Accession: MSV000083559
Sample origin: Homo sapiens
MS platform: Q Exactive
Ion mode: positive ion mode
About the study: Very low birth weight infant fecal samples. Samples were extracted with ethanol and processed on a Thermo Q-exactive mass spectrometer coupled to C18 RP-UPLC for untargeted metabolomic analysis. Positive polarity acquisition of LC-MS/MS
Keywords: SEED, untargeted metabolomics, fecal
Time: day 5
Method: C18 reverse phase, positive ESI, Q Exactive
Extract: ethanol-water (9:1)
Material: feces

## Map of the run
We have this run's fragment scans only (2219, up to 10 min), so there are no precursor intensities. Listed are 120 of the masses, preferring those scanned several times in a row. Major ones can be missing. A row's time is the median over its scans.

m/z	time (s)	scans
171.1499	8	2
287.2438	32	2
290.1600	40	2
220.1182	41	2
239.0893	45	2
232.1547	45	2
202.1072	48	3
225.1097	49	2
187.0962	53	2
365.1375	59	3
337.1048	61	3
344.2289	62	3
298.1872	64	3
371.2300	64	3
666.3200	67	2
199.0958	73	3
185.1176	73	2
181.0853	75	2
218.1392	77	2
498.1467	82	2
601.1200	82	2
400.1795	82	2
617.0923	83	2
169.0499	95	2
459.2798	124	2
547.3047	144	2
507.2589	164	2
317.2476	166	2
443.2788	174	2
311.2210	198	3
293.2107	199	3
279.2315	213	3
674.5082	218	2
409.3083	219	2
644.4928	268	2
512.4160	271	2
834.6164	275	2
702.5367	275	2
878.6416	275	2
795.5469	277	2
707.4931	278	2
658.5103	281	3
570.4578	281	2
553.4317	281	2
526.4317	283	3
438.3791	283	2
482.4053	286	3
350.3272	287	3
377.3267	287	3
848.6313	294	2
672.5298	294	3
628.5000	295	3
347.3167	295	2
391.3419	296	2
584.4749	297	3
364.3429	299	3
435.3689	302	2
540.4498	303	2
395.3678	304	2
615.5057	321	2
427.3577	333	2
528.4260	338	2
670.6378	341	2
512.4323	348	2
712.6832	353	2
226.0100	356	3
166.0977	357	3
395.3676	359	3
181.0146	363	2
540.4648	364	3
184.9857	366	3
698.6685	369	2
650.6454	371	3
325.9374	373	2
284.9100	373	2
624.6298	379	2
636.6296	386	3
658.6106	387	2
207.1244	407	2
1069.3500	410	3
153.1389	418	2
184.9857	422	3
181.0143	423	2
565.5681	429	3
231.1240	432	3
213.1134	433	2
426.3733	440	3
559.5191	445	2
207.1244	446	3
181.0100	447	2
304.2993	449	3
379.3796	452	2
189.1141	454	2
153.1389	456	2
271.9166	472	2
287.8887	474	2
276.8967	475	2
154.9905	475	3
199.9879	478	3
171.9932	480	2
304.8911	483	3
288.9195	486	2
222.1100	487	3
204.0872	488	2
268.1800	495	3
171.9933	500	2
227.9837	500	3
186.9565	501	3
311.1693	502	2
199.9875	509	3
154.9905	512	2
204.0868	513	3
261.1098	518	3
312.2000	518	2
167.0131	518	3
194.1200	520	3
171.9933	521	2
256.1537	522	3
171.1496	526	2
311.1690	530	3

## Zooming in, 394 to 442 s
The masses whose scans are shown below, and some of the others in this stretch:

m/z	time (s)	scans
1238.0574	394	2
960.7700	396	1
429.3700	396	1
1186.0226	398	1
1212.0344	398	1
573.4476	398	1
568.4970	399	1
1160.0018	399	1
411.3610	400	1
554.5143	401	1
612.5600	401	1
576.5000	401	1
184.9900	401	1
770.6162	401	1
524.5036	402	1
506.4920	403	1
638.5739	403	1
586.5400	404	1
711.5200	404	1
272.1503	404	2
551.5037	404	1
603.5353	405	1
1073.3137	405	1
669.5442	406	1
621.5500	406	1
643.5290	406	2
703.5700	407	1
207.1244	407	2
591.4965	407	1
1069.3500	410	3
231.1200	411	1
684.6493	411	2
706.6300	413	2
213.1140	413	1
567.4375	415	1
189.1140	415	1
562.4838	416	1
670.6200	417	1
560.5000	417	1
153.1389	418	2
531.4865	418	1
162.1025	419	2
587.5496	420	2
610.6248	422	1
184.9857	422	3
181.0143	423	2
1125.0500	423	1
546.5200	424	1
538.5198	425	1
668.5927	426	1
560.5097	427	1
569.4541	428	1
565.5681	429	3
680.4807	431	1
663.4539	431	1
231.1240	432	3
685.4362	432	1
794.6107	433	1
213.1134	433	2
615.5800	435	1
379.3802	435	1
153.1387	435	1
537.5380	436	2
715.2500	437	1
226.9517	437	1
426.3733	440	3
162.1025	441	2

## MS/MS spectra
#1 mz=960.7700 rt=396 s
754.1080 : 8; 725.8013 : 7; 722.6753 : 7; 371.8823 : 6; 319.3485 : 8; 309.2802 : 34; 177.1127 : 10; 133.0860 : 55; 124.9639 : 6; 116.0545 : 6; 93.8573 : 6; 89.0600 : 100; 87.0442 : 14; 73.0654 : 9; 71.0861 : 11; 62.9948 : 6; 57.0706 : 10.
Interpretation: By mass alone: 89.0600 C4H9O2+, 87.0442 C4H7O2+, 73.0654 C4H9O+, 71.0861 C5H11+, 57.0706 C4H9+. No confident formula. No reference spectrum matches.

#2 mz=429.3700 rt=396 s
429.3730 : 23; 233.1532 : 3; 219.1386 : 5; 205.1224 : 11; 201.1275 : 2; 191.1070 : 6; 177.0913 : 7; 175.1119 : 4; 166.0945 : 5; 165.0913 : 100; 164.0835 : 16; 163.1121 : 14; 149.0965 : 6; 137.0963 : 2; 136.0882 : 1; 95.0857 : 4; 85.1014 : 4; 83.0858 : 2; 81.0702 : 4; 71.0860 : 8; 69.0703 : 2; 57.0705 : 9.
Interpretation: Composition C29H49O2+; not identified further. Class: Prenol lipids.
Peak assignments:
429.3730 = C29H49O2+ (precursor)
219.1386 = C14H19O2+
205.1224 = C13H17O2+
191.1070 = C12H15O2+
177.0913 = C11H13O2+
175.1119 = C12H15O+
165.0913 = C10H13O2+
164.0835 = C10H12O2+•
163.1121 = C11H15O+
149.0965 = C10H13O+
85.1014 = C6H13+
71.0860 = C5H11+
57.0705 = C4H9+
Structure candidates for C29H48O2 [M+H]+, most likely first:
Cc1c(C)c2c(c(C)c1O)CCC(C)(C=CCC(C)CCCC(C)CCCC(C)C)O2: 0.26
something else: 0.74

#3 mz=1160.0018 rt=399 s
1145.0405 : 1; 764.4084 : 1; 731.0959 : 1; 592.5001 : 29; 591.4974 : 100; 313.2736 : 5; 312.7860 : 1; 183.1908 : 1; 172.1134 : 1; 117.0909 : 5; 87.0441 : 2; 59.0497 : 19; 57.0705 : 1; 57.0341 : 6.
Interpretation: Composition C70H136NaO10+; not identified further. This ion alone may not settle the call. Some main peaks are unassigned, so the spectrum may be mixed.

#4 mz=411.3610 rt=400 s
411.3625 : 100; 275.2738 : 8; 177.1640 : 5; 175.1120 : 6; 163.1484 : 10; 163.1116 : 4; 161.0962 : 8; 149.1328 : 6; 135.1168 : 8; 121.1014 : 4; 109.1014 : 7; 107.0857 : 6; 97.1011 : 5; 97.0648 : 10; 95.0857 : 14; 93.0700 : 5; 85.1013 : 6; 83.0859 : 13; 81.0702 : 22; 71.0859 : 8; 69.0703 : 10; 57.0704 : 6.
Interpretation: Ion C29H47O+, likely [M+H]+ of C29H46O; structure open. Class: Steroids and steroid derivatives.
Peak assignments:
411.3625 = C29H47O+ (precursor)
275.2738 = C20H35+
177.1640 = C13H21+
175.1120 = C12H15O+
163.1484 = C12H19+
163.1116 = C11H15O+
161.0962 = C11H13O+
149.1328 = C11H17+
135.1168 = C10H15+
121.1014 = C9H13+
109.1014 = C8H13+
107.0857 = C8H11+
97.1011 = C7H13+
97.0648 = C6H9O+
95.0857 = C7H11+
93.0700 = C7H9+
85.1013 = C6H13+
83.0859 = C6H11+
81.0702 = C6H9+
71.0859 = C5H11+
69.0703 = C5H9+
57.0704 = C4H9+
Structure candidates for C29H46O [M+H]+, most likely first:
Stigmasta-4,6-dien-3-one, CCC(CCC(C)C1CCC2C3C=CC4=CC(=O)CCC4(C)C3CCC12C)C(C)C: 0.40
Stigmasta-3,5-dien-7-one, CCC(CCC(C)C1CCC2C3C(=O)C=C4C=CCCC4(C)C3CCC12C)C(C)C: 0.06
CCC(CCC(C)C1CCC2C3CC(=O)C4=CC=CCC4(C)C3CCC12C)C(C)C: 0.04
something else: 0.50

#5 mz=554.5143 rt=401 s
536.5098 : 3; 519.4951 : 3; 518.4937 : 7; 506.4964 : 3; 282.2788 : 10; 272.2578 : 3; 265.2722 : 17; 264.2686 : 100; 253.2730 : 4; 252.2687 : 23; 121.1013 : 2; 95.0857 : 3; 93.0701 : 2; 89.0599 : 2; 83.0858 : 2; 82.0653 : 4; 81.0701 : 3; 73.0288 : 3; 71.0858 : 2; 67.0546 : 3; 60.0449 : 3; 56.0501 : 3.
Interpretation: Ion C34H68NO4+, likely [M+H]+ of C34H67NO4; structure open.
Peak assignments:
518.4937 = C34H64NO2+ (2 H2O lost)
282.2788 = C18H36NO+
264.2686 = C18H34N+
252.2687 = C17H34N+

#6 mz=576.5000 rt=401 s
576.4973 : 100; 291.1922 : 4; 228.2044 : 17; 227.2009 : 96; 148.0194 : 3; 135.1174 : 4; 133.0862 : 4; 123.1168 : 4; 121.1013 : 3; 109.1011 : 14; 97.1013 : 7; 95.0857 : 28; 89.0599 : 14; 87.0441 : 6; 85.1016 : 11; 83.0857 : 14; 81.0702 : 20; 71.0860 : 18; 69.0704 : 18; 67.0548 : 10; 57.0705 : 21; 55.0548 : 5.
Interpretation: Appears at about the same time as scan 5, and together they fit one molecule, C34H67NO4, as [M+H]+ there and [M+Na]+ here. Likely the lipid Cer 34:1;O3 (C34H67NO4, [M+Na]+). This ion alone may not settle the call.
Peak assignments:
576.4973 = C34H67NNaO4+ (precursor)
227.2009 = C14H27O2+
135.1174 = C10H15+
123.1168 = C9H15+
109.1011 = C8H13+
97.1013 = C7H13+
95.0857 = C7H11+
87.0441 = C4H7O2+
85.1016 = C6H13+
83.0857 = C6H11+
81.0702 = C6H9+
71.0860 = C5H11+
69.0704 = C5H9+
67.0548 = C5H7+
57.0705 = C4H9+
55.0548 = C4H7+

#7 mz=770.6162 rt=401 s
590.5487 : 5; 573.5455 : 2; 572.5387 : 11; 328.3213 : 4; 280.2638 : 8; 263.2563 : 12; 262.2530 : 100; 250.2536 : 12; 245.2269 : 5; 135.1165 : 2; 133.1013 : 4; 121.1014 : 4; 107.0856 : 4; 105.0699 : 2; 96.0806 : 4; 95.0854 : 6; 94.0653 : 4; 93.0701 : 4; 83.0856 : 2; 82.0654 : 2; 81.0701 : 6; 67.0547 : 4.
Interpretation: Ion C44H84NO9+, likely [M+H]+ of C44H83NO9; structure open. Class: Sphingolipids.
Peak assignments:
590.5487 = C38H72NO3+
328.3213 = C20H42NO2+
280.2638 = C18H34NO+
262.2530 = C18H32N+
250.2536 = C17H32N+
245.2269 = C18H29+
121.1014 = C9H13+
95.0854 = C7H11+
81.0701 = C6H9+
67.0547 = C5H7+

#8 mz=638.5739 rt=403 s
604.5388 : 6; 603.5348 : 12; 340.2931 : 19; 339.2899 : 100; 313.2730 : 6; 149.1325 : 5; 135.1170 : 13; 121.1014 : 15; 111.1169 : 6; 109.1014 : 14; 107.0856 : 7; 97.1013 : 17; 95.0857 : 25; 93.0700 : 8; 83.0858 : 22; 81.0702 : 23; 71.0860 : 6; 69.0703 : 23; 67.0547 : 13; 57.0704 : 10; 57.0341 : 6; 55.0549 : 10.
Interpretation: Fragments are those of a diacylglycerol. Mass fits DG 18:1_18:1, C39H72O5, as [M+NH4]+.
Peak assignments:
603.5348 = C39H71O4+ (H2O + NH3 lost)
339.2899 = C21H39O3+
313.2730 = C19H37O3+
149.1325 = C11H17+
135.1170 = C10H15+
121.1014 = C9H13+
111.1169 = C8H15+
109.1014 = C8H13+
107.0856 = C8H11+
97.1013 = C7H13+
95.0857 = C7H11+
93.0700 = C7H9+
83.0858 = C6H11+
81.0702 = C6H9+
71.0860 = C5H11+
69.0703 = C5H9+
67.0547 = C5H7+
57.0704 = C4H9+
57.0341 = C3H5O+
55.0549 = C4H7+

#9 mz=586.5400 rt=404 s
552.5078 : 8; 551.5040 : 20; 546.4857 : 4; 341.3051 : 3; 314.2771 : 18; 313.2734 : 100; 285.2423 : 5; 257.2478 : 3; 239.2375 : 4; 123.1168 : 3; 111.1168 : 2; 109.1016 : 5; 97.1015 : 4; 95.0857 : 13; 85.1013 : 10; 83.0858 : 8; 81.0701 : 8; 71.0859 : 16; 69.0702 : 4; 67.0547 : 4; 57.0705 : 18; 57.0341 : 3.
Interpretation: DG 16:0_16:0, C35H68O5, [M+NH4]+; diacylglycerol by its class-specific fragments.
Peak assignments:
551.5040 = C35H67O4+ (H2O + NH3 lost)
313.2734 = C19H37O3+
285.2423 = C17H33O3+
239.2375 = C16H31O+
109.1016 = C8H13+
95.0857 = C7H11+
85.1013 = C6H13+
83.0858 = C6H11+
81.0701 = C6H9+
71.0859 = C5H11+
67.0547 = C5H7+
57.0705 = C4H9+

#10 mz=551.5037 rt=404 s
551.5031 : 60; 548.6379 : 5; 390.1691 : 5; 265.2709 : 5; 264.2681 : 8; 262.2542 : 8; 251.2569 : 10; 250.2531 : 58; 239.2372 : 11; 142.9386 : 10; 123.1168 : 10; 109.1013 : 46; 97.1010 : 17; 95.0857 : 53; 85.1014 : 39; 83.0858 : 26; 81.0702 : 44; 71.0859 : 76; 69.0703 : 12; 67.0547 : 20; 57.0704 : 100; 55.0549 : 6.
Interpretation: Elutes with scan 9, and together they fit one molecule, C35H68O5, as [M+NH4]+ there and [M+H-H2O]+ here. That would make the ion C35H67O4+.
Peak assignments:
551.5031 = C35H67O4+ (precursor)
239.2372 = C16H31O+
123.1168 = C9H15+
109.1013 = C8H13+
97.1010 = C7H13+
95.0857 = C7H11+
85.1014 = C6H13+
83.0858 = C6H11+
81.0702 = C6H9+
71.0859 = C5H11+
69.0703 = C5H9+
67.0547 = C5H7+
57.0704 = C4H9+
55.0549 = C4H7+

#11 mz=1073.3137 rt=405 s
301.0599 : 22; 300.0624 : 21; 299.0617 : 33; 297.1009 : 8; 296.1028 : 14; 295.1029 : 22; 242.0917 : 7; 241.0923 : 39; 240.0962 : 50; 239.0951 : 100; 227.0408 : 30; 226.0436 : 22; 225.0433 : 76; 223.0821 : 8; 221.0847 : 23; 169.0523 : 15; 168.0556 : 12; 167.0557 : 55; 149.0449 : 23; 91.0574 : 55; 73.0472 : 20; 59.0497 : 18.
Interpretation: Reads as siloxane background ion. This scan alone may not settle the call.

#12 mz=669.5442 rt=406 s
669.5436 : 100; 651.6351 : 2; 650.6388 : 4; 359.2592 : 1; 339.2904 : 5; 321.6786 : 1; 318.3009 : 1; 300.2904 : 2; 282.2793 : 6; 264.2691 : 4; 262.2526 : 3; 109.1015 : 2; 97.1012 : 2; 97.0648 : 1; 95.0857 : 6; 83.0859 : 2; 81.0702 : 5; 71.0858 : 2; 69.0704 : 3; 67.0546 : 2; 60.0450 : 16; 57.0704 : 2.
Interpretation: By mass alone: 109.1015 C8H13+, 97.1012 C7H13+, 95.0857 C7H11+, 83.0859 C6H11+, 81.0702 C6H9+, 71.0858 C5H11+, 69.0704 C5H9+, 67.0546 C5H7+, 60.0450 C2H6NO+, 57.0704 C4H9+. Formula candidates: C38H73N2O7+, score 0.10. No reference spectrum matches.

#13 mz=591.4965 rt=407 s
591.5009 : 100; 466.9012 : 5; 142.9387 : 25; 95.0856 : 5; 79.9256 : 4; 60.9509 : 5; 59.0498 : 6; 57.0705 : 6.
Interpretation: Comes out with scan 9, and together they fit one molecule, C35H68O5, as [M+NH4]+ there and [M+Na]+ here. That would make the ion C35H68NaO5+.

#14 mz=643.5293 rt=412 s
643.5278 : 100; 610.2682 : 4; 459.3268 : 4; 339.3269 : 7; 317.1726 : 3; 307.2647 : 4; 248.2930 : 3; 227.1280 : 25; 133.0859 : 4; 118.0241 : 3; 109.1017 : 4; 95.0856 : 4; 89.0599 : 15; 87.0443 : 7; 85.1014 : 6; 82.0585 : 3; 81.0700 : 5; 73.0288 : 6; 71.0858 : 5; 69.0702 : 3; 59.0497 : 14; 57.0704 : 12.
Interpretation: Elutes with scan 8, and together they fit one molecule, C39H72O5, as [M+NH4]+ there and [M+Na]+ here. So this ion is probably C39H72NaO5+.
Peak assignments:
643.5278 = C39H72NaO5+ (precursor)
339.3269 = C22H43O2+
317.1726 = C17H26NaO4+
307.2647 = C20H35O2+
227.1280 = C12H19O4+
109.1017 = C8H13+
95.0856 = C7H11+
87.0443 = C4H7O2+
85.1014 = C6H13+
81.0700 = C6H9+
73.0288 = C3H5O2+
71.0858 = C5H11+
69.0702 = C5H9+
59.0497 = C3H7O+
57.0704 = C4H9+

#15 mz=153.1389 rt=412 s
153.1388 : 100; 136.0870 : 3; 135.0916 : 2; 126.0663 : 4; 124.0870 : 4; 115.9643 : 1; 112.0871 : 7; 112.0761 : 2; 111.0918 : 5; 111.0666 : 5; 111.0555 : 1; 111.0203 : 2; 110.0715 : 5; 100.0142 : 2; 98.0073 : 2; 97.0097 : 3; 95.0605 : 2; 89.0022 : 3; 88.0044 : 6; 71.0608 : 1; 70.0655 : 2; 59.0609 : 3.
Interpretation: Tentative composition C9H17N2+. This scan alone may not settle the call.

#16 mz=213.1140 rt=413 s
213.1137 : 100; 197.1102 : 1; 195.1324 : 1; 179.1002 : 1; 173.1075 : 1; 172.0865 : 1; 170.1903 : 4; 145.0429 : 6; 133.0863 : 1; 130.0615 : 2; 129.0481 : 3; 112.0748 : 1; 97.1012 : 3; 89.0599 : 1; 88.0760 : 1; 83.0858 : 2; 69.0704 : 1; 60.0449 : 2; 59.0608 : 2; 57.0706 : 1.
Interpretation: Tentative composition C12H13N4+. This ion alone may not settle the call.

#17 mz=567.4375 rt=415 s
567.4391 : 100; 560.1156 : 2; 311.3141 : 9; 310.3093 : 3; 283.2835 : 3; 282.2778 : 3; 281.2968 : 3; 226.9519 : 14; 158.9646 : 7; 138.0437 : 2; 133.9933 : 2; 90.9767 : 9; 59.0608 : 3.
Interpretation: Tentative composition C35H60NaO4+. This ion alone may not settle the call.

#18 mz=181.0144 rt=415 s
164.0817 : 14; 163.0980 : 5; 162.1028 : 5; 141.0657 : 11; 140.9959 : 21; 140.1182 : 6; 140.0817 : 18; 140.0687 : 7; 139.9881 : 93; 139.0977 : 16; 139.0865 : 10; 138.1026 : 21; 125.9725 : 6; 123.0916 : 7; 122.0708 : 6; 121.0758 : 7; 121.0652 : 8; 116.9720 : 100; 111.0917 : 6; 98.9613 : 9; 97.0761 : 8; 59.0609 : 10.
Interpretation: Reads as nickel adduct ion (NiC6H9N3+).

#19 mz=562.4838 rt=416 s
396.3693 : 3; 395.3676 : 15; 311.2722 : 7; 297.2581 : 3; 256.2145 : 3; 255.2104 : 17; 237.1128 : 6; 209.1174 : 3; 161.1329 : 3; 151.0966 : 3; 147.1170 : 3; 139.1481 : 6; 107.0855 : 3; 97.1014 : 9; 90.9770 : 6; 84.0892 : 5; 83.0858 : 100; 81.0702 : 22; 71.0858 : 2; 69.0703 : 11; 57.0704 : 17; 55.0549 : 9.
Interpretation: Tentatively CCC(C=CC(C)C1CCC2C3CC=C4CC(OCCOCCOCCO)CCC4(C)C3CCC12C)C(C)C (C35H60O4, [M+NH4]+).
Peak assignments:
255.2104 = C19H27+
237.1128 = C13H17O4+
139.1481 = C10H19+
97.1014 = C7H13+
83.0858 = C6H11+
81.0702 = C6H9+
69.0703 = C5H9+
57.0704 = C4H9+
55.0549 = C4H7+
Structure candidates for C35H60O4 [M+NH4]+, most likely first:
CCC(C=CC(C)C1CCC2C3CC=C4CC(OCCOCCOCCO)CCC4(C)C3CCC12C)C(C)C: 0.57
something else: 0.43

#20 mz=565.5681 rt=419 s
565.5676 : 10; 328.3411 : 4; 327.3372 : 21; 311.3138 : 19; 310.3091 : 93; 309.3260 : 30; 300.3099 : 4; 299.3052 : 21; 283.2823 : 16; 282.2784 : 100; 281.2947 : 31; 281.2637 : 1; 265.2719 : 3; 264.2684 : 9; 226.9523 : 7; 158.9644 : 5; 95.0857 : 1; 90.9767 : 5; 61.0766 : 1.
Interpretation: [M+H]+ of C36H72N2O2; probably N-[2-(hexadecanoylamino)ethyl]octadecanamide, CCCCCCCCCCCCCCCCCC(=O)NCCNC(=O)CCCCCCCCCCCCCCC or a near isomer. Class: Fatty Acyls.
Peak assignments:
565.5676 = C36H73N2O2+ (precursor)
327.3372 = C20H43N2O+
310.3091 = C20H40NO+
309.3260 = C20H41N2+
299.3052 = C18H39N2O+
282.2784 = C18H36NO+
281.2947 = C18H37N2+
264.2684 = C18H34N+

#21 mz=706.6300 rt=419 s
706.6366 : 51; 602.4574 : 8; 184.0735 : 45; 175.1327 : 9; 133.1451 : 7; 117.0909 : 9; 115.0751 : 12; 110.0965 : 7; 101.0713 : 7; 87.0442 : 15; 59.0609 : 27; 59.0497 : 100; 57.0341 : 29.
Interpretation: By mass alone: 133.1451 C5H17N4+, 110.0965 C7H12N+, 101.0713 C4H9N2O+, 87.0442 C4H7O2+, 59.0609 C2H7N2+, 59.0497 C3H7O+, 57.0341 C3H5O+. No confident formula. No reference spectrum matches.

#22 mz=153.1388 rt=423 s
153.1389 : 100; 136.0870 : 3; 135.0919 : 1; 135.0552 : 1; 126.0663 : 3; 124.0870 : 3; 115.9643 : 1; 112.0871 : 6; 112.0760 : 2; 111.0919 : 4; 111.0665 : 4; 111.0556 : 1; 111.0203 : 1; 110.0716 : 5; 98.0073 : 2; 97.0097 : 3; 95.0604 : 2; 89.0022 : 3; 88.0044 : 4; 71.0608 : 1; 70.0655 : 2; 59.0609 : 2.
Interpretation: Tentative composition C9H17N2+.

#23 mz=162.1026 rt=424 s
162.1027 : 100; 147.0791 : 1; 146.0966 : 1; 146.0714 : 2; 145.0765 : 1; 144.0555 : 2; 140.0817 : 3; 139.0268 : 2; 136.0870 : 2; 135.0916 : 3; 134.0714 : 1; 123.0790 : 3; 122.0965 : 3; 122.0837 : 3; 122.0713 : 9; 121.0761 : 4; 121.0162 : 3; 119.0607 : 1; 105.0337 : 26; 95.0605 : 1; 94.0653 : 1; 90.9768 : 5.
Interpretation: Ion C9H12N3+, likely [M+H]+ of C9H11N3; structure open.

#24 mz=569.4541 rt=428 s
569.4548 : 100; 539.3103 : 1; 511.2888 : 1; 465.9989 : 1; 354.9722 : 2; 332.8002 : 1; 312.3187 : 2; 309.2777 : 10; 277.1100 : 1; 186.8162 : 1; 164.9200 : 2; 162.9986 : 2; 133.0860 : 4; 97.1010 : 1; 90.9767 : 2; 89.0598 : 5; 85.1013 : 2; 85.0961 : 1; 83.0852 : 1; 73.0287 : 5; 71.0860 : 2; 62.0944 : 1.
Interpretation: By mass alone: 97.1010 C7H13+, 89.0598 C4H9O2+, 85.1013 C6H13+, 83.0852 C6H11+, 73.0287 C3H5O2+, 71.0860 C5H11+. No confident formula. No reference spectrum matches.

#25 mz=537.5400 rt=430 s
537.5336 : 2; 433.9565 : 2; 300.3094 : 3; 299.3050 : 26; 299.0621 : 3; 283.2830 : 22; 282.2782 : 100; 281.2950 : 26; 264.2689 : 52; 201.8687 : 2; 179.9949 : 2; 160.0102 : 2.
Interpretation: Tentatively N-[2-(hexadecanoylamino)ethyl]hexadecanamide, CCCCCCCCCCCCCCCC(=O)NCCNC(=O)CCCCCCCCCCCCCCC or a related isomer (C34H68N2O2, [M+H]+). Class: Fatty Acyls.
Peak assignments:
537.5336 = C34H69N2O2+ (precursor)
299.3050 = C18H39N2O+
282.2782 = C18H36NO+
281.2950 = C18H37N2+
264.2689 = C18H34N+

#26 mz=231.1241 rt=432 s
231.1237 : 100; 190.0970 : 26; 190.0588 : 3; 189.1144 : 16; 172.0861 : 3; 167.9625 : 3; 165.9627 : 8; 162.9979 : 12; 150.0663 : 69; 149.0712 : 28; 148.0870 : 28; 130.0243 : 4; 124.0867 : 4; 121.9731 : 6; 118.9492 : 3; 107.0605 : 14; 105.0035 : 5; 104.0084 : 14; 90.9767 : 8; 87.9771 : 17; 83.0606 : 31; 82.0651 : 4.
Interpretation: Tentative composition C12H15N4O+. This spectrum alone may not be enough to confirm it.
Peak assignments:
231.1237 = C12H15N4O+ (precursor)
190.0970 = C10H12N3O+ (C2H3N lost)
189.1144 = C10H13N4+ (C2H2O lost)
150.0663 = C7H8N3O+ (C5H7N lost)
149.0712 = C8H9N2O+ (C4H6N2 lost)
148.0870 = C8H10N3+ (C4H5NO lost)
124.0867 = C6H10N3+
107.0605 = C6H7N2+
83.0606 = C4H7N2+
82.0651 = C5H8N+

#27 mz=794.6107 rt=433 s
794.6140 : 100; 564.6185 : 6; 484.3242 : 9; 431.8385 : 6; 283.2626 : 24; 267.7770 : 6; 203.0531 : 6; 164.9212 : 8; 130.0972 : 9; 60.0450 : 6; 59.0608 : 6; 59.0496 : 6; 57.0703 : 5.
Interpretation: Likely the lipid HexCer 38:1;O3 (C44H85NO9, [M+Na]+). This ion alone may not settle the call.
Peak assignments:
794.6140 = C44H85NNaO9+ (precursor)
484.3242 = C24H47NNaO7+
283.2626 = C18H35O2+
203.0531 = C6H12NaO6+
60.0450 = C2H6NO+
59.0496 = C3H7O+
57.0703 = C4H9+

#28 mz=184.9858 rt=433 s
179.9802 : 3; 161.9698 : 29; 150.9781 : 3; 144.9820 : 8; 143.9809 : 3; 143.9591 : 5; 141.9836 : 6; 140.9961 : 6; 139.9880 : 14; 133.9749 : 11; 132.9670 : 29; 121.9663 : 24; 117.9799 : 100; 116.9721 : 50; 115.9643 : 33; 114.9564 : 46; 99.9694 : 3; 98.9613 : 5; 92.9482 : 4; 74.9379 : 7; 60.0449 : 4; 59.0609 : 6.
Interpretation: Reads as inorganic or metal-containing ion.

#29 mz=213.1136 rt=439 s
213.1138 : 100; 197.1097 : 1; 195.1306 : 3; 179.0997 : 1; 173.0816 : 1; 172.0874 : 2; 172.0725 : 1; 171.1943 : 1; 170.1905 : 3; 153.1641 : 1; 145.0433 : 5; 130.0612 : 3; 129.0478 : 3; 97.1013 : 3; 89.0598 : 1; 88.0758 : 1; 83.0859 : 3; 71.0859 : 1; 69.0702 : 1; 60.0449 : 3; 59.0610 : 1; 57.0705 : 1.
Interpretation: Tentative composition C12H13N4+. This ion alone may not settle the call.

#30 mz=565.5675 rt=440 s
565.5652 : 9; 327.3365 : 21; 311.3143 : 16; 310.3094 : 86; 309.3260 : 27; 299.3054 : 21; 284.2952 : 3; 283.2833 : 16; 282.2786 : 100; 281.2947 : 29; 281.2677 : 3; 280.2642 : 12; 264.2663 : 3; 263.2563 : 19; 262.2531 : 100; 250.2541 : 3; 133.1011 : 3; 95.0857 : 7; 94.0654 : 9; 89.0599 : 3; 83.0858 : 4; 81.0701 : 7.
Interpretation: Tentatively N-[2-(hexadecanoylamino)ethyl]octadecanamide, CCCCCCCCCCCCCCCCCC(=O)NCCNC(=O)CCCCCCCCCCCCCCC or a related isomer (C36H72N2O2, [M+H]+).
Peak assignments:
565.5652 = C36H73N2O2+ (precursor)
327.3365 = C20H43N2O+
310.3094 = C20H40NO+
309.3260 = C20H41N2+
299.3054 = C18H39N2O+
282.2786 = C18H36NO+
281.2947 = C18H37N2+
280.2642 = C18H34NO+
262.2531 = C18H32N+
95.0857 = C7H11+
94.0654 = C6H8N+
81.0701 = C6H9+

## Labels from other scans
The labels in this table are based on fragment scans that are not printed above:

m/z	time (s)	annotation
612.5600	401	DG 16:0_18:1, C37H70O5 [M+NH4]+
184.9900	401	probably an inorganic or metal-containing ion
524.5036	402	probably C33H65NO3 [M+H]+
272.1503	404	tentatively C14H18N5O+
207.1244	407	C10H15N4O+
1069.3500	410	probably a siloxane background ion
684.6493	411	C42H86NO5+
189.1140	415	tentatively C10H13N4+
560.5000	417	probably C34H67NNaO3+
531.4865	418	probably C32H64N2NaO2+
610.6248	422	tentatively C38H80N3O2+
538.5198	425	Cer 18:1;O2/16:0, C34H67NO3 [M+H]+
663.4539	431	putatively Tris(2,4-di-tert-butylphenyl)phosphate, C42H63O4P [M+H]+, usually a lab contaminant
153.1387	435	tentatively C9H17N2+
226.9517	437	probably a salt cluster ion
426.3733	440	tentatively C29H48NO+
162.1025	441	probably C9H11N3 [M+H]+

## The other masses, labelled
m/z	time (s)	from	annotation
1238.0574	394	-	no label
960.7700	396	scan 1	no label
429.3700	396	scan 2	C29H49O2+
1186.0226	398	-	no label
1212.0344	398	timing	probably [2M+Na]+ of the molecule that gives 612.5600 (DG 16:0_18:1)
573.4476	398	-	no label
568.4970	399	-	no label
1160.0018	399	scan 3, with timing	probably [2M+Na]+ of the molecule that gives 586.5400 (DG 16:0_16:0)
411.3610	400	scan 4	probably C29H46O [M+H]+
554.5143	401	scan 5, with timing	probably [M+H]+ of the molecule that gives 576.5000 (likely Cer 34:1;O3)
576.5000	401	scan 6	likely Cer 34:1;O3, C34H67NO4 [M+Na]+
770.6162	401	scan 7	probably C44H83NO9 [M+H]+
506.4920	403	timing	probably [M+H-H2O]+ of the molecule that gives 524.5036 (C33H65NO3)
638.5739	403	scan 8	DG 18:1_18:1, C39H72O5 [M+NH4]+
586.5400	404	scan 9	DG 16:0_16:0, C35H68O5 [M+NH4]+
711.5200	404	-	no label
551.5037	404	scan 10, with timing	probably [M+H-H2O]+ of the molecule that gives 586.5400 (DG 16:0_16:0)
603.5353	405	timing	probably [M+H-H2O]+ of the molecule that gives 638.5739 (DG 18:1_18:1)
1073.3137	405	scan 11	probably a siloxane background ion
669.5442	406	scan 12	no label
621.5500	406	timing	probably [M+H]+ of the molecule that gives 638.5739 (DG 18:1_18:1)
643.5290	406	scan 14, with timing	probably [M+Na]+ of the molecule that gives 638.5739 (DG 18:1_18:1)
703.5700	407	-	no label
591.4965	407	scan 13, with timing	probably [M+Na]+ of the molecule that gives 586.5400 (DG 16:0_16:0)
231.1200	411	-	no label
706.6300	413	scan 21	no label
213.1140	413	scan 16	tentatively C12H13N4+
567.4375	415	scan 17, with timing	probably [M+Na]+ of the molecule that gives 562.4838 (C35H60O4), usually a lab contaminant
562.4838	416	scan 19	tentatively CCC(C=CC(C)C1CCC2C3CC=C4CC(OCCOCCOCCO)CCC4(C)C3CCC12C)C(C)C, C35H60O4 [M+NH4]+, usually a lab contaminant
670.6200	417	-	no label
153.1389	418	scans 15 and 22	tentatively C9H17N2+
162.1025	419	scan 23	probably C9H11N3 [M+H]+
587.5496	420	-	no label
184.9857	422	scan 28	probably an inorganic or metal-containing ion
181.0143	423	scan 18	probably a nickel adduct ion
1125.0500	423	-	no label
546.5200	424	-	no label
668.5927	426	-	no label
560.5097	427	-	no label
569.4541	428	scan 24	no label
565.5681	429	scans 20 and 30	likely N-[2-(hexadecanoylamino)ethyl]octadecanamide or an isomer, C36H72N2O2 [M+H]+, usually a lab contaminant
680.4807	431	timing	probably [M+NH4]+ of the molecule that gives 663.4539 (putatively Tris(2,4-di-tert-butylphenyl)phosphate), usually a lab contaminant
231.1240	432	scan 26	tentatively C12H15N4O+
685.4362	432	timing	probably [M+Na]+ of the molecule that gives 663.4539 (putatively Tris(2,4-di-tert-butylphenyl)phosphate), usually a lab contaminant
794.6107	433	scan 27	likely HexCer 38:1;O3, C44H85NO9 [M+Na]+
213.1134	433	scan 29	tentatively C12H13N4+
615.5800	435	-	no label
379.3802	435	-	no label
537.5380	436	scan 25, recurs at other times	tentatively N-[2-(hexadecanoylamino)ethyl]hexadecanamide or an isomer, C34H68N2O2 [M+H]+, usually a lab contaminant (perhaps background, or a peak's tail)
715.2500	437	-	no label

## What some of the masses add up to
- At 401 s, 2 masses probably come from one molecule, DG 16:0_18:1 (C37H70O5): 612.5600 [M+NH4]+ and 1212.0344 [2M+Na]+.
- At 401 s, 2 masses probably come from one molecule, likely Cer 34:1;O3 (C34H67NO4): 576.5000 [M+Na]+ and 554.5143 [M+H]+.
- At 402 s, 2 masses probably come from one molecule, C33H65NO3: 524.5036 [M+H]+ and 506.4920 [M+H-H2O]+.
- At 403 s, 4 masses probably come from one molecule, DG 18:1_18:1 (C39H72O5): 638.5739 [M+NH4]+, 621.5500 [M+H]+, 643.5290 [M+Na]+ and 603.5353 [M+H-H2O]+.
- At 404 s, 4 masses probably come from one molecule, DG 16:0_16:0 (C35H68O5): 586.5400 [M+NH4]+, 591.4965 [M+Na]+, 551.5037 [M+H-H2O]+ and 1160.0018 [2M+Na]+.
- At 416 s, 2 masses probably come from one molecule, tentatively CCC(C=CC(C)C1CCC2C3CC=C4CC(OCCOCCOCCO)CCC4(C)C3CCC12C)C(C)C (C35H60O4), usually a lab contaminant: 562.4838 [M+NH4]+ and 567.4375 [M+Na]+.
- At 431 s, 3 masses probably come from one molecule, putatively Tris(2,4-di-tert-butylphenyl)phosphate (C42H63O4P), usually a lab contaminant: 663.4539 [M+H]+, 685.4362 [M+Na]+ and 680.4807 [M+NH4]+.